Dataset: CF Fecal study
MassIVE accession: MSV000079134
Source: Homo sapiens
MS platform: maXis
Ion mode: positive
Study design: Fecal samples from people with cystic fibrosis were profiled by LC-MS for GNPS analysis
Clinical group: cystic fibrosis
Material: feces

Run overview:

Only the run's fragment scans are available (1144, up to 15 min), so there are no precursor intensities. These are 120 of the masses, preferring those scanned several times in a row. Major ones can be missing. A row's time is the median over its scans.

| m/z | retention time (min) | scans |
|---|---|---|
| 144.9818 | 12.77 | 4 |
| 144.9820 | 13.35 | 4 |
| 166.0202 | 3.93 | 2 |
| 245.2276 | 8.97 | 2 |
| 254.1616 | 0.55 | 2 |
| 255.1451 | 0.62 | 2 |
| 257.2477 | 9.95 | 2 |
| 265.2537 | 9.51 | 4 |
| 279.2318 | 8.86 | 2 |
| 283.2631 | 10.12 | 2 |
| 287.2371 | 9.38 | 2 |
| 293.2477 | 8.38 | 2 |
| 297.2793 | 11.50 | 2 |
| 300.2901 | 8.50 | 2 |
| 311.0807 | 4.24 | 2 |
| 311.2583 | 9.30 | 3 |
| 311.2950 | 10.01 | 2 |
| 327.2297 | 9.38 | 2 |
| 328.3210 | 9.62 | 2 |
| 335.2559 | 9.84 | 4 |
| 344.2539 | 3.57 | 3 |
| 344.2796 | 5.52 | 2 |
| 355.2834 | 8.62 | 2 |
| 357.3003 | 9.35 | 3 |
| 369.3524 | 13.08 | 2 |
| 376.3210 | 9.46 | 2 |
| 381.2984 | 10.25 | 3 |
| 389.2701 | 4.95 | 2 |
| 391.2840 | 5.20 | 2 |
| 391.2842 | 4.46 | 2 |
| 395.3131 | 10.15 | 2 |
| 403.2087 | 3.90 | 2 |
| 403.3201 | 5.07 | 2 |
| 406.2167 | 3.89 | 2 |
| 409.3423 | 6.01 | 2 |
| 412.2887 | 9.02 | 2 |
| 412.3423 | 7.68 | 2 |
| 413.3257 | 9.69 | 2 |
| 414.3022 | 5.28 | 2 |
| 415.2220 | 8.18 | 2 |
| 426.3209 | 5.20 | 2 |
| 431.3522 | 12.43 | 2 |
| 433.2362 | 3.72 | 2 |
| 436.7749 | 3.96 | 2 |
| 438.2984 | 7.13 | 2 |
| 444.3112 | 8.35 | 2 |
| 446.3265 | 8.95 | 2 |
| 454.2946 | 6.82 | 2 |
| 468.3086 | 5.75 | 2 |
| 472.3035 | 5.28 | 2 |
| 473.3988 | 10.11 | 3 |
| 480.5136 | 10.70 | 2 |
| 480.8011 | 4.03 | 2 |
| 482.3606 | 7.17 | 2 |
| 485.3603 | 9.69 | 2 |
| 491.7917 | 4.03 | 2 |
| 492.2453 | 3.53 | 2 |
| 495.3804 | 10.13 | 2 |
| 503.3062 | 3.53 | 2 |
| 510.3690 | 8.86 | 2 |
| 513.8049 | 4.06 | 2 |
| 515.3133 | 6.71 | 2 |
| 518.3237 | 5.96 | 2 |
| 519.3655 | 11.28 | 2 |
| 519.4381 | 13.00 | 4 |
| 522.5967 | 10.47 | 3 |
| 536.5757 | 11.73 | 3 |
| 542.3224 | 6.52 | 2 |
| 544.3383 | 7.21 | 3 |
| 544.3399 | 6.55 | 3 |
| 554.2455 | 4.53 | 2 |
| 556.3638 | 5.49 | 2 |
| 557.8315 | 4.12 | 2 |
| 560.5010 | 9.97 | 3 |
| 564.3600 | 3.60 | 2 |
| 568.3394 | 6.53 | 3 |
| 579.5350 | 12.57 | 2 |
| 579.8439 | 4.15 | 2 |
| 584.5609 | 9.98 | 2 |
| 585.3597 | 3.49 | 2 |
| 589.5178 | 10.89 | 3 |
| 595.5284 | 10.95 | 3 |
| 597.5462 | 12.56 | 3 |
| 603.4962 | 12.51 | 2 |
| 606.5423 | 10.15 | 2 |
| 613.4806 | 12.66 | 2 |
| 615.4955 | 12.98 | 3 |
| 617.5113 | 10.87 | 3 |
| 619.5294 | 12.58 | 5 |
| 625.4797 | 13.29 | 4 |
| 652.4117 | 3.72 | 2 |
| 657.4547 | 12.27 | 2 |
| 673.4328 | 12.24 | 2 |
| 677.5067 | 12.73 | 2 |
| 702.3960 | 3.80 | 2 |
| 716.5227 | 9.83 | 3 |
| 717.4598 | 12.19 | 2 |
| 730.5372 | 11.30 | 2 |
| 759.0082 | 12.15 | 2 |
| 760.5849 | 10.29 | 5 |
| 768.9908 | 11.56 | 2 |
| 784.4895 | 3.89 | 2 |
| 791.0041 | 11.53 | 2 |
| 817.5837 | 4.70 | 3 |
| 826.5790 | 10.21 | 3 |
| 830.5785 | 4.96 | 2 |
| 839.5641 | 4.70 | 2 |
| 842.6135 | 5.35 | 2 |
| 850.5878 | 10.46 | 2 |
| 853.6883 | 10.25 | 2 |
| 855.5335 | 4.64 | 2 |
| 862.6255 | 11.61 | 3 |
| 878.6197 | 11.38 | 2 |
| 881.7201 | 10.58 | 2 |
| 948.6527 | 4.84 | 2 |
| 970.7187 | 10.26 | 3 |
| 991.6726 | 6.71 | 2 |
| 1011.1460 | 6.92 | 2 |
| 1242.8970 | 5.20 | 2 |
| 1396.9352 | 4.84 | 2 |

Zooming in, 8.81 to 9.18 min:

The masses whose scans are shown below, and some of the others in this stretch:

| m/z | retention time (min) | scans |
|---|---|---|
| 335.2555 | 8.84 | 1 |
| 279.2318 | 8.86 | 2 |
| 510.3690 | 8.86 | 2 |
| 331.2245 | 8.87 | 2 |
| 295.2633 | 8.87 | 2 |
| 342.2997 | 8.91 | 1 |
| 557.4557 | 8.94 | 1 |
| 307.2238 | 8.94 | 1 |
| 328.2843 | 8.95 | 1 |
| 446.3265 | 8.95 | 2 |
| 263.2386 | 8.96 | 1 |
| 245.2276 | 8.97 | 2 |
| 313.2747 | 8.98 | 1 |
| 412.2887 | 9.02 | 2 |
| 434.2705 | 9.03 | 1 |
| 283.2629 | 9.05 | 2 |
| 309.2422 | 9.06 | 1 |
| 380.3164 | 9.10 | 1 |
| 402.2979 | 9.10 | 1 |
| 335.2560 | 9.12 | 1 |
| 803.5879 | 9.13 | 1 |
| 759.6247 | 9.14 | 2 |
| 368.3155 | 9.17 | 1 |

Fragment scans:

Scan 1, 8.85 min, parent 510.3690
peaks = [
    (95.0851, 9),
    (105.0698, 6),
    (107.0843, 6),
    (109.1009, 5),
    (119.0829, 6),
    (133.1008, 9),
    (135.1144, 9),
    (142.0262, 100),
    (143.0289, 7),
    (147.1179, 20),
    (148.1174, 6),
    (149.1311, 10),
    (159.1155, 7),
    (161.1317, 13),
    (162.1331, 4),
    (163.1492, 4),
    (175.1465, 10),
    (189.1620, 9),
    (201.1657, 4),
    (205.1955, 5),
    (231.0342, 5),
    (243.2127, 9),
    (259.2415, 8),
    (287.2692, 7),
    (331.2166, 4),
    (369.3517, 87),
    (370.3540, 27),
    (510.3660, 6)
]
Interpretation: [M+H]+ of C29H52NO4P; a weak lead is CC(C)CCCC(C)C1CCC2C3CC=C4CC(OP(=O)(O)OCCN)CCC4(C)C3CCC12C or something close to it. This scan alone may not settle the call. Confidence 0.69.
Possible structures for C29H52NO4P [M+H]+ (probability):
  CC(C)CCCC(C)C1CCC2C3CC=C4CC(OP(=O)(O)OCCN)CCC4(C)C3CCC12C: 0.29
  something else: 0.71
Peaks:
  95.0851 C7H11+
  105.0698 C8H9+
  107.0843 C8H11+
  109.1009 C8H13+
  133.1008 C10H13+
  142.0262 C2H9NO4P+
  159.1155 C12H15+
  161.1317 C12H17+
  205.1955 C15H25+
  259.2415 C19H31+
  369.3517 C27H45+
  510.3660 C29H53NO4P+ (precursor)

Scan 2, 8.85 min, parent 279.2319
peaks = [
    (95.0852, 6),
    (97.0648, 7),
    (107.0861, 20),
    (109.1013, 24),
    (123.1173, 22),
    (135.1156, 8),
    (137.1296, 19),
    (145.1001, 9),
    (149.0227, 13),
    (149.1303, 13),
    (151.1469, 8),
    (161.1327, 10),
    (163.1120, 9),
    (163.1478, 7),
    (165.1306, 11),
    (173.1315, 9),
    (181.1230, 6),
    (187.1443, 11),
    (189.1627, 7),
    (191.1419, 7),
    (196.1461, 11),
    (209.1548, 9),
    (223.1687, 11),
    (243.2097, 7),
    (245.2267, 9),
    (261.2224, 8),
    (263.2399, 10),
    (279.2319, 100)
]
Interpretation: Composition C18H31O2+; not identified further. Confidence 1.00.
Peaks:
  95.0852 C7H11+
  97.0648 C6H9O+
  107.0861 C8H11+
  109.1013 C8H13+
  123.1173 C9H15+
  135.1156 C10H15+
  145.1001 C11H13+
  151.1469 C11H19+
  161.1327 C12H17+
  163.1120 C11H15O+
  163.1478 C12H19+
  181.1230 C11H17O2+ loss of C7H14
  189.1627 C14H21+ loss of C4H10O2
  191.1419 C13H19O+ loss of C5H12O
  223.1687 C14H23O2+ loss of C4H8
  243.2097 C18H27+ loss of 2 H2O
  279.2319 C18H31O2+ (precursor)

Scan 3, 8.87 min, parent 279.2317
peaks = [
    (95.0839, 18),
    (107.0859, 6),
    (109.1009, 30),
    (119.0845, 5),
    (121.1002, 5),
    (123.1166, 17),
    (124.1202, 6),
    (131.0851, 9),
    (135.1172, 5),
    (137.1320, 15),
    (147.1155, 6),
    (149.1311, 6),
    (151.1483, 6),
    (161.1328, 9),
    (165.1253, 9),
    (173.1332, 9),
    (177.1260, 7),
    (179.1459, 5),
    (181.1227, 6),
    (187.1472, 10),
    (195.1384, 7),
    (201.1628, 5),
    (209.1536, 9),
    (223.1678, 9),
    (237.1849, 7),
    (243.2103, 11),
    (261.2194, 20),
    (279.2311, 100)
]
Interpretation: Composition C18H31O2+; not identified further. Confidence 1.00.
Peaks:
  107.0859 C8H11+
  109.1009 C8H13+
  119.0845 C9H11+
  121.1002 C9H13+
  123.1166 C9H15+
  131.0851 C10H11+
  135.1172 C10H15+
  137.1320 C10H17+
  147.1155 C11H15+
  151.1483 C11H19+
  161.1328 C12H17+
  177.1260 C12H17O+
  181.1227 C11H17O2+ loss of C7H14
  195.1384 C12H19O2+ loss of C6H12
  201.1628 C15H21+
  209.1536 C13H21O2+ loss of C5H10
  223.1678 C14H23O2+ loss of C4H8
  237.1849 C15H25O2+ loss of C3H6
  243.2103 C18H27+ loss of 2 H2O
  261.2194 C18H29O+ loss of H2O
  279.2311 C18H31O2+ (precursor)

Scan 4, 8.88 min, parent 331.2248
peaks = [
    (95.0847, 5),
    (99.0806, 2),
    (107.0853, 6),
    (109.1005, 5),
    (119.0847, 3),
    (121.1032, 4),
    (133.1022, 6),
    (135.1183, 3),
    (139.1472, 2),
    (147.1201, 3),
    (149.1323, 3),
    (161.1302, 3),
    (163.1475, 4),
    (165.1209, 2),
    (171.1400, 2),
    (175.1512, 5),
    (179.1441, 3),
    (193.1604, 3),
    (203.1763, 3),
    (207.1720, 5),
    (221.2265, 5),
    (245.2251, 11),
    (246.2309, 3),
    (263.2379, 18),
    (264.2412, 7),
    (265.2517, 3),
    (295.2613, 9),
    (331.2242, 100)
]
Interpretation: Composition C19H32NaO3+; not identified further. This ion alone may not settle the call. Confidence 0.92.
Peaks:
  95.0847 C7H11+
  99.0806 C6H11O+
  107.0853 C8H11+
  109.1005 C8H13+
  119.0847 C9H11+
  139.1472 C10H19+
  149.1323 C11H17+
  163.1475 C12H19+
  207.1720 C12H24NaO+
  221.2265 C16H29+
  245.2251 C18H29+ loss of CH3NaO3
  263.2379 C18H31O+ loss of CHNaO2
  331.2242 C19H32NaO3+ (precursor)

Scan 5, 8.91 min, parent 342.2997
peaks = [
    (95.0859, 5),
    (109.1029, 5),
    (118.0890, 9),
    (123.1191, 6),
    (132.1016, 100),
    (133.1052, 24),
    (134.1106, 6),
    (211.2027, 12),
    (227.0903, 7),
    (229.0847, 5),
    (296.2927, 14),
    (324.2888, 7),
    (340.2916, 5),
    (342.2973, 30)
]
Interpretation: Likely formula C20H39NO3 ([M+H]+, ion C20H40NO3+). This scan alone may not settle the call. Confidence 0.72.
Peaks:
  95.0859 C7H11+
  132.1016 C6H14NO2+
  296.2927 C19H38NO+ loss of CH2O2
  324.2888 C20H38NO2+ loss of H2O

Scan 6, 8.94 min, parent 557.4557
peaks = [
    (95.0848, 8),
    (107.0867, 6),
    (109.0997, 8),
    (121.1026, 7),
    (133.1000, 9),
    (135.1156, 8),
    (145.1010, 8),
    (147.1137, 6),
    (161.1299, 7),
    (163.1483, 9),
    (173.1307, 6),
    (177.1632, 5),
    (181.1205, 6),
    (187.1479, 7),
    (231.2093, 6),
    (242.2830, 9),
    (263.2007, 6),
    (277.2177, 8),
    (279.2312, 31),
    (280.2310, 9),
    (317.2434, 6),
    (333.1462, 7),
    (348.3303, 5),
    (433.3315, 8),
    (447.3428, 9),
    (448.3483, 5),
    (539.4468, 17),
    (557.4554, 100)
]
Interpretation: Best ion formula, uncertain: C36H61O4+. Confidence 0.87.
Peaks:
  95.0848 C7H11+
  133.1000 C10H13+
  135.1156 C10H15+
  145.1010 C11H13+
  163.1483 C12H19+
  177.1632 C13H21+
  187.1479 C14H19+
  231.2093 C17H27+
  263.2007 C17H27O2+
  279.2312 C18H31O2+
  433.3315 C27H45O4+
  539.4468 C36H59O3+ loss of H2O
  557.4554 C36H61O4+ (precursor)

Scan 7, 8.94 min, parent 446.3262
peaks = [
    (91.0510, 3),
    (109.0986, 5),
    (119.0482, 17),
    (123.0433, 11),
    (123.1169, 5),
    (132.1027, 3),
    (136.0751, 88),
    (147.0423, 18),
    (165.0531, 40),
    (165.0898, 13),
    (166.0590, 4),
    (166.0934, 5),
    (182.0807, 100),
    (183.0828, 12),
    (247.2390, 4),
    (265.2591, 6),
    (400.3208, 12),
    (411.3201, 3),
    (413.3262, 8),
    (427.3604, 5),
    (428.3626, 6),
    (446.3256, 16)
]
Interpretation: Composition C27H44NO4+; not identified further. Confidence 1.00.
Peaks:
  119.0482 C8H7O+
  123.0433 C7H7O2+
  123.1169 C9H15+
  136.0751 C8H10NO+
  165.0898 C10H13O2+
  182.0807 C9H12NO3+
  400.3208 C26H42NO2+ loss of CH2O2
  446.3256 C27H44NO4+ (precursor)

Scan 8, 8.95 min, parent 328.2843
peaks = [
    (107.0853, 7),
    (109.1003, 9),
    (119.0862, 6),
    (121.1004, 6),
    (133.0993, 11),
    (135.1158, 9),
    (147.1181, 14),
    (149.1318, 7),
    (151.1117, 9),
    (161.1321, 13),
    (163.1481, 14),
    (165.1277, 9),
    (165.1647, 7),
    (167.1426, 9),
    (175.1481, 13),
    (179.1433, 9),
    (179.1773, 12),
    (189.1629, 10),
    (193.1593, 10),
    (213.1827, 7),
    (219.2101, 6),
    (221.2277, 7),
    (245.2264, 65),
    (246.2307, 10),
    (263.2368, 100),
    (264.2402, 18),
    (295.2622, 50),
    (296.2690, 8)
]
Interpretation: Best ion formula, uncertain: C19H38NO3+. Confidence 0.84.
Peaks:
  107.0853 C8H11+
  109.1003 C8H13+
  119.0862 C9H11+
  121.1004 C9H13+
  135.1158 C10H15+
  149.1318 C11H17+
  151.1117 C10H15O+
  161.1321 C12H17+
  163.1481 C12H19+
  165.1277 C11H17O+
  167.1426 C11H19O+
  175.1481 C13H19+
  179.1433 C12H19O+
  219.2101 C16H27+
  245.2264 C18H29+
  263.2368 C18H31O+

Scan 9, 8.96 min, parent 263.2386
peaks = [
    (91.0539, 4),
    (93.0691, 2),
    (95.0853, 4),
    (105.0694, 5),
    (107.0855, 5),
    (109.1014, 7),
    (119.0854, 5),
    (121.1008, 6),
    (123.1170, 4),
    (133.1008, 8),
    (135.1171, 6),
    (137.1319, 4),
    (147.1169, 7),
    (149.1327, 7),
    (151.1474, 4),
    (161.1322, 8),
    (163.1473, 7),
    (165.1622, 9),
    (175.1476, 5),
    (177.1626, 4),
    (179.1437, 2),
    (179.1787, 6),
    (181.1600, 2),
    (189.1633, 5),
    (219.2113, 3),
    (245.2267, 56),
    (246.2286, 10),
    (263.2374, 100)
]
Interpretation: Composition C18H31O+; not identified further. Confidence 1.00.
Peaks:
  91.0539 C7H7+
  95.0853 C7H11+
  105.0694 C8H9+
  107.0855 C8H11+
  109.1014 C8H13+
  119.0854 C9H11+
  121.1008 C9H13+
  123.1170 C9H15+
  133.1008 C10H13+
  135.1171 C10H15+
  137.1319 C10H17+
  147.1169 C11H15+
  149.1327 C11H17+
  151.1474 C11H19+
  161.1322 C12H17+
  163.1473 C12H19+
  175.1476 C13H19+ loss of C5H12O
  177.1626 C13H21+ loss of C5H10O
  179.1787 C13H23+ loss of C5H8O
  189.1633 C14H21+ loss of C4H10O
  219.2113 C16H27+ loss of C2H4O
  245.2267 C18H29+ loss of H2O
  263.2374 C18H31O+ (precursor)

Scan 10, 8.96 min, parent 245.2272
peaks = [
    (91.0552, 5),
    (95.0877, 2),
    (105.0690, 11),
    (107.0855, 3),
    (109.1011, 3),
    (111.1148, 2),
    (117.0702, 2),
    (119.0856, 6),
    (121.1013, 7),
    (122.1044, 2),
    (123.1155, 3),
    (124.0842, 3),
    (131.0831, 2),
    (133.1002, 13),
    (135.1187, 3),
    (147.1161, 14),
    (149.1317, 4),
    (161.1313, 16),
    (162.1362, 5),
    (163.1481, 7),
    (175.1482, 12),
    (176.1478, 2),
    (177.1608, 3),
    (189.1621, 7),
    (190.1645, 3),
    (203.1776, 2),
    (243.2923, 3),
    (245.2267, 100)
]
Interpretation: Composition C18H29+; not identified further. Confidence 1.00.
Possible structures for C18H30O [M+H-H2O]+ (probability):
  octadeca-7,9,12,15-tetraen-6-ol, CCC=CCC=CCC=CC=CC(O)CCCCC: 0.11
  octadeca-6,10,12,15-tetraen-9-ol, CCC=CCC=CC=CC(O)CC=CCCCCC: 0.06
  octadeca-4,6,9,12-tetraen-3-ol, CCCCCC=CCC=CCC=CC=CC(O)CC: 0.04
  something else: 0.79
Peaks:
  105.0690 C8H9+
  107.0855 C8H11+
  109.1011 C8H13+
  117.0702 C9H9+
  119.0856 C9H11+
  121.1013 C9H13+
  133.1002 C10H13+
  147.1161 C11H15+ loss of C7H14
  149.1317 C11H17+ loss of C7H12
  161.1313 C12H17+ loss of C6H12
  163.1481 C12H19+ loss of C6H10
  175.1482 C13H19+ loss of C5H10
  245.2267 C18H29+ (precursor)

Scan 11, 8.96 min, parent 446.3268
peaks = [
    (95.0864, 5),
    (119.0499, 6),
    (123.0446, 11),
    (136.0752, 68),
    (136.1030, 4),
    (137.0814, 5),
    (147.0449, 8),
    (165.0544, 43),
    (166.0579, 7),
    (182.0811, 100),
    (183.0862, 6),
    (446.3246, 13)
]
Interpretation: Composition C27H44NO4+; not identified further. Confidence 1.00. Class: Carboxylic acids and derivatives.
Peaks:
  123.0446 C7H7O2+
  136.0752 C8H10NO+
  165.0544 C9H9O3+
  182.0811 C9H12NO3+
  446.3246 C27H44NO4+ (precursor)

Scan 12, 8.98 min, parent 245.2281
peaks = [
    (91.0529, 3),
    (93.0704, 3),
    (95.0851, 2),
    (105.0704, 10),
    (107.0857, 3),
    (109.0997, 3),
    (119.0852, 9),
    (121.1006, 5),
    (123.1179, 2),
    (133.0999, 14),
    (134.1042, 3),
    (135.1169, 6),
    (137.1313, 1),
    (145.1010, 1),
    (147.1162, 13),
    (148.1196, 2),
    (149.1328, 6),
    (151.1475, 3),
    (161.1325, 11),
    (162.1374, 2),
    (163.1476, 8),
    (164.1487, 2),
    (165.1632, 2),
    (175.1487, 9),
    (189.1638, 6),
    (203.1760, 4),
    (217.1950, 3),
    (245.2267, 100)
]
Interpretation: Composition C18H29+; not identified further. Confidence 1.00.
Possible structures for C18H30O [M+H-H2O]+ (probability):
  octadeca-7,9,12,15-tetraen-6-ol, CCC=CCC=CCC=CC=CC(O)CCCCC: 0.11
  octadeca-6,10,12,15-tetraen-9-ol, CCC=CCC=CC=CC(O)CC=CCCCCC: 0.06
  octadeca-4,6,9,12-tetraen-3-ol, CCCCCC=CCC=CCC=CC=CC(O)CC: 0.04
  something else: 0.79
Peaks:
  93.0704 C7H9+
  95.0851 C7H11+
  105.0704 C8H9+
  107.0857 C8H11+
  119.0852 C9H11+
  121.1006 C9H13+
  133.0999 C10H13+
  135.1169 C10H15+
  137.1313 C10H17+
  145.1010 C11H13+
  147.1162 C11H15+ loss of C7H14
  149.1328 C11H17+ loss of C7H12
  151.1475 C11H19+ loss of C7H10
  161.1325 C12H17+ loss of C6H12
  163.1476 C12H19+ loss of C6H10
  165.1632 C12H21+ loss of C6H8
  175.1487 C13H19+ loss of C5H10
  189.1638 C14H21+ loss of C4H8
  217.1950 C16H25+ loss of C2H4
  245.2267 C18H29+ (precursor)

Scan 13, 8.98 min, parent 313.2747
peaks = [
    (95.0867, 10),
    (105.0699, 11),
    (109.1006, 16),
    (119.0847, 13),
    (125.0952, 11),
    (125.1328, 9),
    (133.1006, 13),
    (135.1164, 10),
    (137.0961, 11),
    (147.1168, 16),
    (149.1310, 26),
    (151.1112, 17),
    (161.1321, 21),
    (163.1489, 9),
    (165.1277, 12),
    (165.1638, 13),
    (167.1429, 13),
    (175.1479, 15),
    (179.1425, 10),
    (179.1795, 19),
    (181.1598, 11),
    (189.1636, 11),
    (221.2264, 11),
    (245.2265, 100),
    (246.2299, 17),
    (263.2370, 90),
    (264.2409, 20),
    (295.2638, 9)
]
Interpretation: Composition C19H37O3+; not identified further. Confidence 1.00.
Peaks:
  105.0699 C8H9+
  109.1006 C8H13+
  119.0847 C9H11+
  125.0952 C8H13O+
  125.1328 C9H17+
  133.1006 C10H13+
  135.1164 C10H15+
  137.0961 C9H13O+
  147.1168 C11H15+
  151.1112 C10H15O+
  161.1321 C12H17+
  165.1277 C11H17O+
  165.1638 C12H21+
  167.1429 C11H19O+
  179.1795 C13H23+
  221.2264 C16H29+ loss of C3H8O3
  245.2265 C18H29+
  263.2370 C18H31O+
  295.2638 C19H35O2+ loss of H2O

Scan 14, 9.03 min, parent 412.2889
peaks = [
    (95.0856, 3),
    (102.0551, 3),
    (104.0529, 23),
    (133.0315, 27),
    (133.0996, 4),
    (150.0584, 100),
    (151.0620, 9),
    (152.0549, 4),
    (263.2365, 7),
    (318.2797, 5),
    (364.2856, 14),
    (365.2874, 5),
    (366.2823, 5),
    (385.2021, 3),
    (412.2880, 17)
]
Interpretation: Tentatively the lipid FA 18:2 amide of methionine (C23H41NO3S, [M+H]+). Confidence 0.59.
Peaks:
  104.0529 C4H10NS+
  133.0315 C5H9O2S+
  150.0584 C5H12NO2S+
  263.2365 C18H31O+
  318.2797 C21H36NO+ loss of C2H6O2S
  366.2823 C22H40NOS+ loss of CH2O2
  412.2880 C23H42NO3S+ (precursor)

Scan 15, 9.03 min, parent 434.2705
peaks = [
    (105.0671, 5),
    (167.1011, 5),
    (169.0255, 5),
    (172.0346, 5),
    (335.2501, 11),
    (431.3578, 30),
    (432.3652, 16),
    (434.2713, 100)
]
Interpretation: Appears at about the same time as scan 14, and together they fit one molecule, C23H41NO3S, as [M+H]+ there and [M+Na]+ here. So this ion is probably C23H41NNaO3S+.

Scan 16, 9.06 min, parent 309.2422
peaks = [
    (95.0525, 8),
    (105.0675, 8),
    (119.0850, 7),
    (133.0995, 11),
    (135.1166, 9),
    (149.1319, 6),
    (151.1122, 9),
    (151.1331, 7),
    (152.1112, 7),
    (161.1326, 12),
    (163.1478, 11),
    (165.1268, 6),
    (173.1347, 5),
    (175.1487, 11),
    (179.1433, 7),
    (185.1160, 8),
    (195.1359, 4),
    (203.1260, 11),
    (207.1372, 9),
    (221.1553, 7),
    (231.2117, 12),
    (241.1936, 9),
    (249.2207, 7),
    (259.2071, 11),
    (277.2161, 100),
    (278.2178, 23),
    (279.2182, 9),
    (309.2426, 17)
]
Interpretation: Tentatively the lipid FA 18:3;O methyl ester (C19H32O3, [M+H]+). Confidence 0.64.
Peaks:
  119.0850 C9H11+
  135.1166 C10H15+
  149.1319 C11H17+
  151.1122 C10H15O+
  161.1326 C12H17+
  163.1478 C12H19+
  165.1268 C11H17O+
  175.1487 C13H19+
  179.1433 C12H19O+
  185.1160 C10H17O3+
  207.1372 C13H19O2+
  241.1936 C18H25+
  249.2207 C17H29O+ loss of C2H4O2
  277.2161 C18H29O2+ loss of CH4O
  309.2426 C19H33O3+ (precursor)

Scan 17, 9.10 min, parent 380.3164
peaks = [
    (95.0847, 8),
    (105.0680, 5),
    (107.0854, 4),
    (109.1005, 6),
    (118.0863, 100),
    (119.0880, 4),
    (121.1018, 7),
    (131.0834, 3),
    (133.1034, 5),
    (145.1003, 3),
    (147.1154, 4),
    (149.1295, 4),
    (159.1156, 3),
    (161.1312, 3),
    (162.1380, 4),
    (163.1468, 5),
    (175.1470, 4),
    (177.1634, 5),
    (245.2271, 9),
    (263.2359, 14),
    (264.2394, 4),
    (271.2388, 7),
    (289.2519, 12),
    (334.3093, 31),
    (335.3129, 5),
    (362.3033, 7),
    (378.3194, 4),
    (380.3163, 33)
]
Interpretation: Composition C23H42NO3+; not identified further. Confidence 1.00.
Peaks:
  95.0847 C7H11+
  109.1005 C8H13+
  118.0863 C5H12NO2+
  121.1018 C9H13+
  177.1634 C13H21+
  245.2271 C18H29+
  263.2359 C18H31O+
  289.2519 C20H33O+ loss of C3H9NO2
  334.3093 C22H40NO+ loss of CH2O2
  362.3033 C23H40NO2+ loss of H2O
  380.3163 C23H42NO3+ (precursor)

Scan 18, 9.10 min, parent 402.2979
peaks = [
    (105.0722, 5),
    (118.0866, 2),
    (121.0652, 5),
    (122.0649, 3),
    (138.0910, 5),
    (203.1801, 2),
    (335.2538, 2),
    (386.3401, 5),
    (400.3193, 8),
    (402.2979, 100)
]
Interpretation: Small ions: 121.0652 C8H9O+, 118.0866 C5H12NO2+.

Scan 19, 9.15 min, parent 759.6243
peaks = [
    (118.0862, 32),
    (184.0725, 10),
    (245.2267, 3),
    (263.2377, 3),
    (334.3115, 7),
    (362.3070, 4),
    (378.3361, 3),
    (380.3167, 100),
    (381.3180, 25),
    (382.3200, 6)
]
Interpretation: Composition C46H83N2O6+; not identified further. Confidence 0.97.
Peaks:
  118.0862 C5H12NO2+
  334.3115 C22H40NO+
  380.3167 C23H42NO3+

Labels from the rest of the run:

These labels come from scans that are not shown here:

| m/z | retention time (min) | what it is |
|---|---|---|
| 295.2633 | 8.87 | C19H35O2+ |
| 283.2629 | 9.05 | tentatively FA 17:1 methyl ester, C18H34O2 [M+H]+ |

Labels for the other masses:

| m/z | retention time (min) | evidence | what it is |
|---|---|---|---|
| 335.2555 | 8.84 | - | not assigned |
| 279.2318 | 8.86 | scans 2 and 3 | C18H31O2+ |
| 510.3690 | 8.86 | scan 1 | tentatively CC(C)CCCC(C)C1CCC2C3CC=C4CC(OP(=O)(O)OCCN)CCC4(C)C3CCC12C or an isomer, C29H52NO4P [M+H]+ |
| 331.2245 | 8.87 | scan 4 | probably C19H32NaO3+ |
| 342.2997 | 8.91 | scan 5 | probably C20H39NO3 [M+H]+ |
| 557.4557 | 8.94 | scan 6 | tentatively C36H61O4+ |
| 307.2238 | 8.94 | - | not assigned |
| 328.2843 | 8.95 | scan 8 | tentatively C19H38NO3+ |
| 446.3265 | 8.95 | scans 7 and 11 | C27H44NO4+ |
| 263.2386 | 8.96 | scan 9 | C18H31O+ |
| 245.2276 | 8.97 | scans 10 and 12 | C18H29+ |
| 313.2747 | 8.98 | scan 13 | C19H37O3+ |
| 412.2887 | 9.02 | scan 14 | tentatively FA 18:2 amide of methionine, C23H41NO3S [M+H]+ |
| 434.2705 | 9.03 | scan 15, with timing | probably [M+Na]+ of the molecule that gives 412.2887 (tentatively FA 18:2 amide of methionine) |
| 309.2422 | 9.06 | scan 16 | tentatively FA 18:3;O methyl ester, C19H32O3 [M+H]+ |
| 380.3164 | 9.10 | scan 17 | C23H42NO3+ |
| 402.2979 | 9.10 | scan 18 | not assigned |
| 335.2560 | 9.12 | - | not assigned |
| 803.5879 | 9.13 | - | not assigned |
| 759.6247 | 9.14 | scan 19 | C46H83N2O6+ |
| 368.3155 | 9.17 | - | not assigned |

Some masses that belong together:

- At 9.02 min, 2 masses probably come from one molecule, tentatively FA 18:2 amide of methionine (C23H41NO3S): 412.2887 [M+H]+ and 434.2705 [M+Na]+.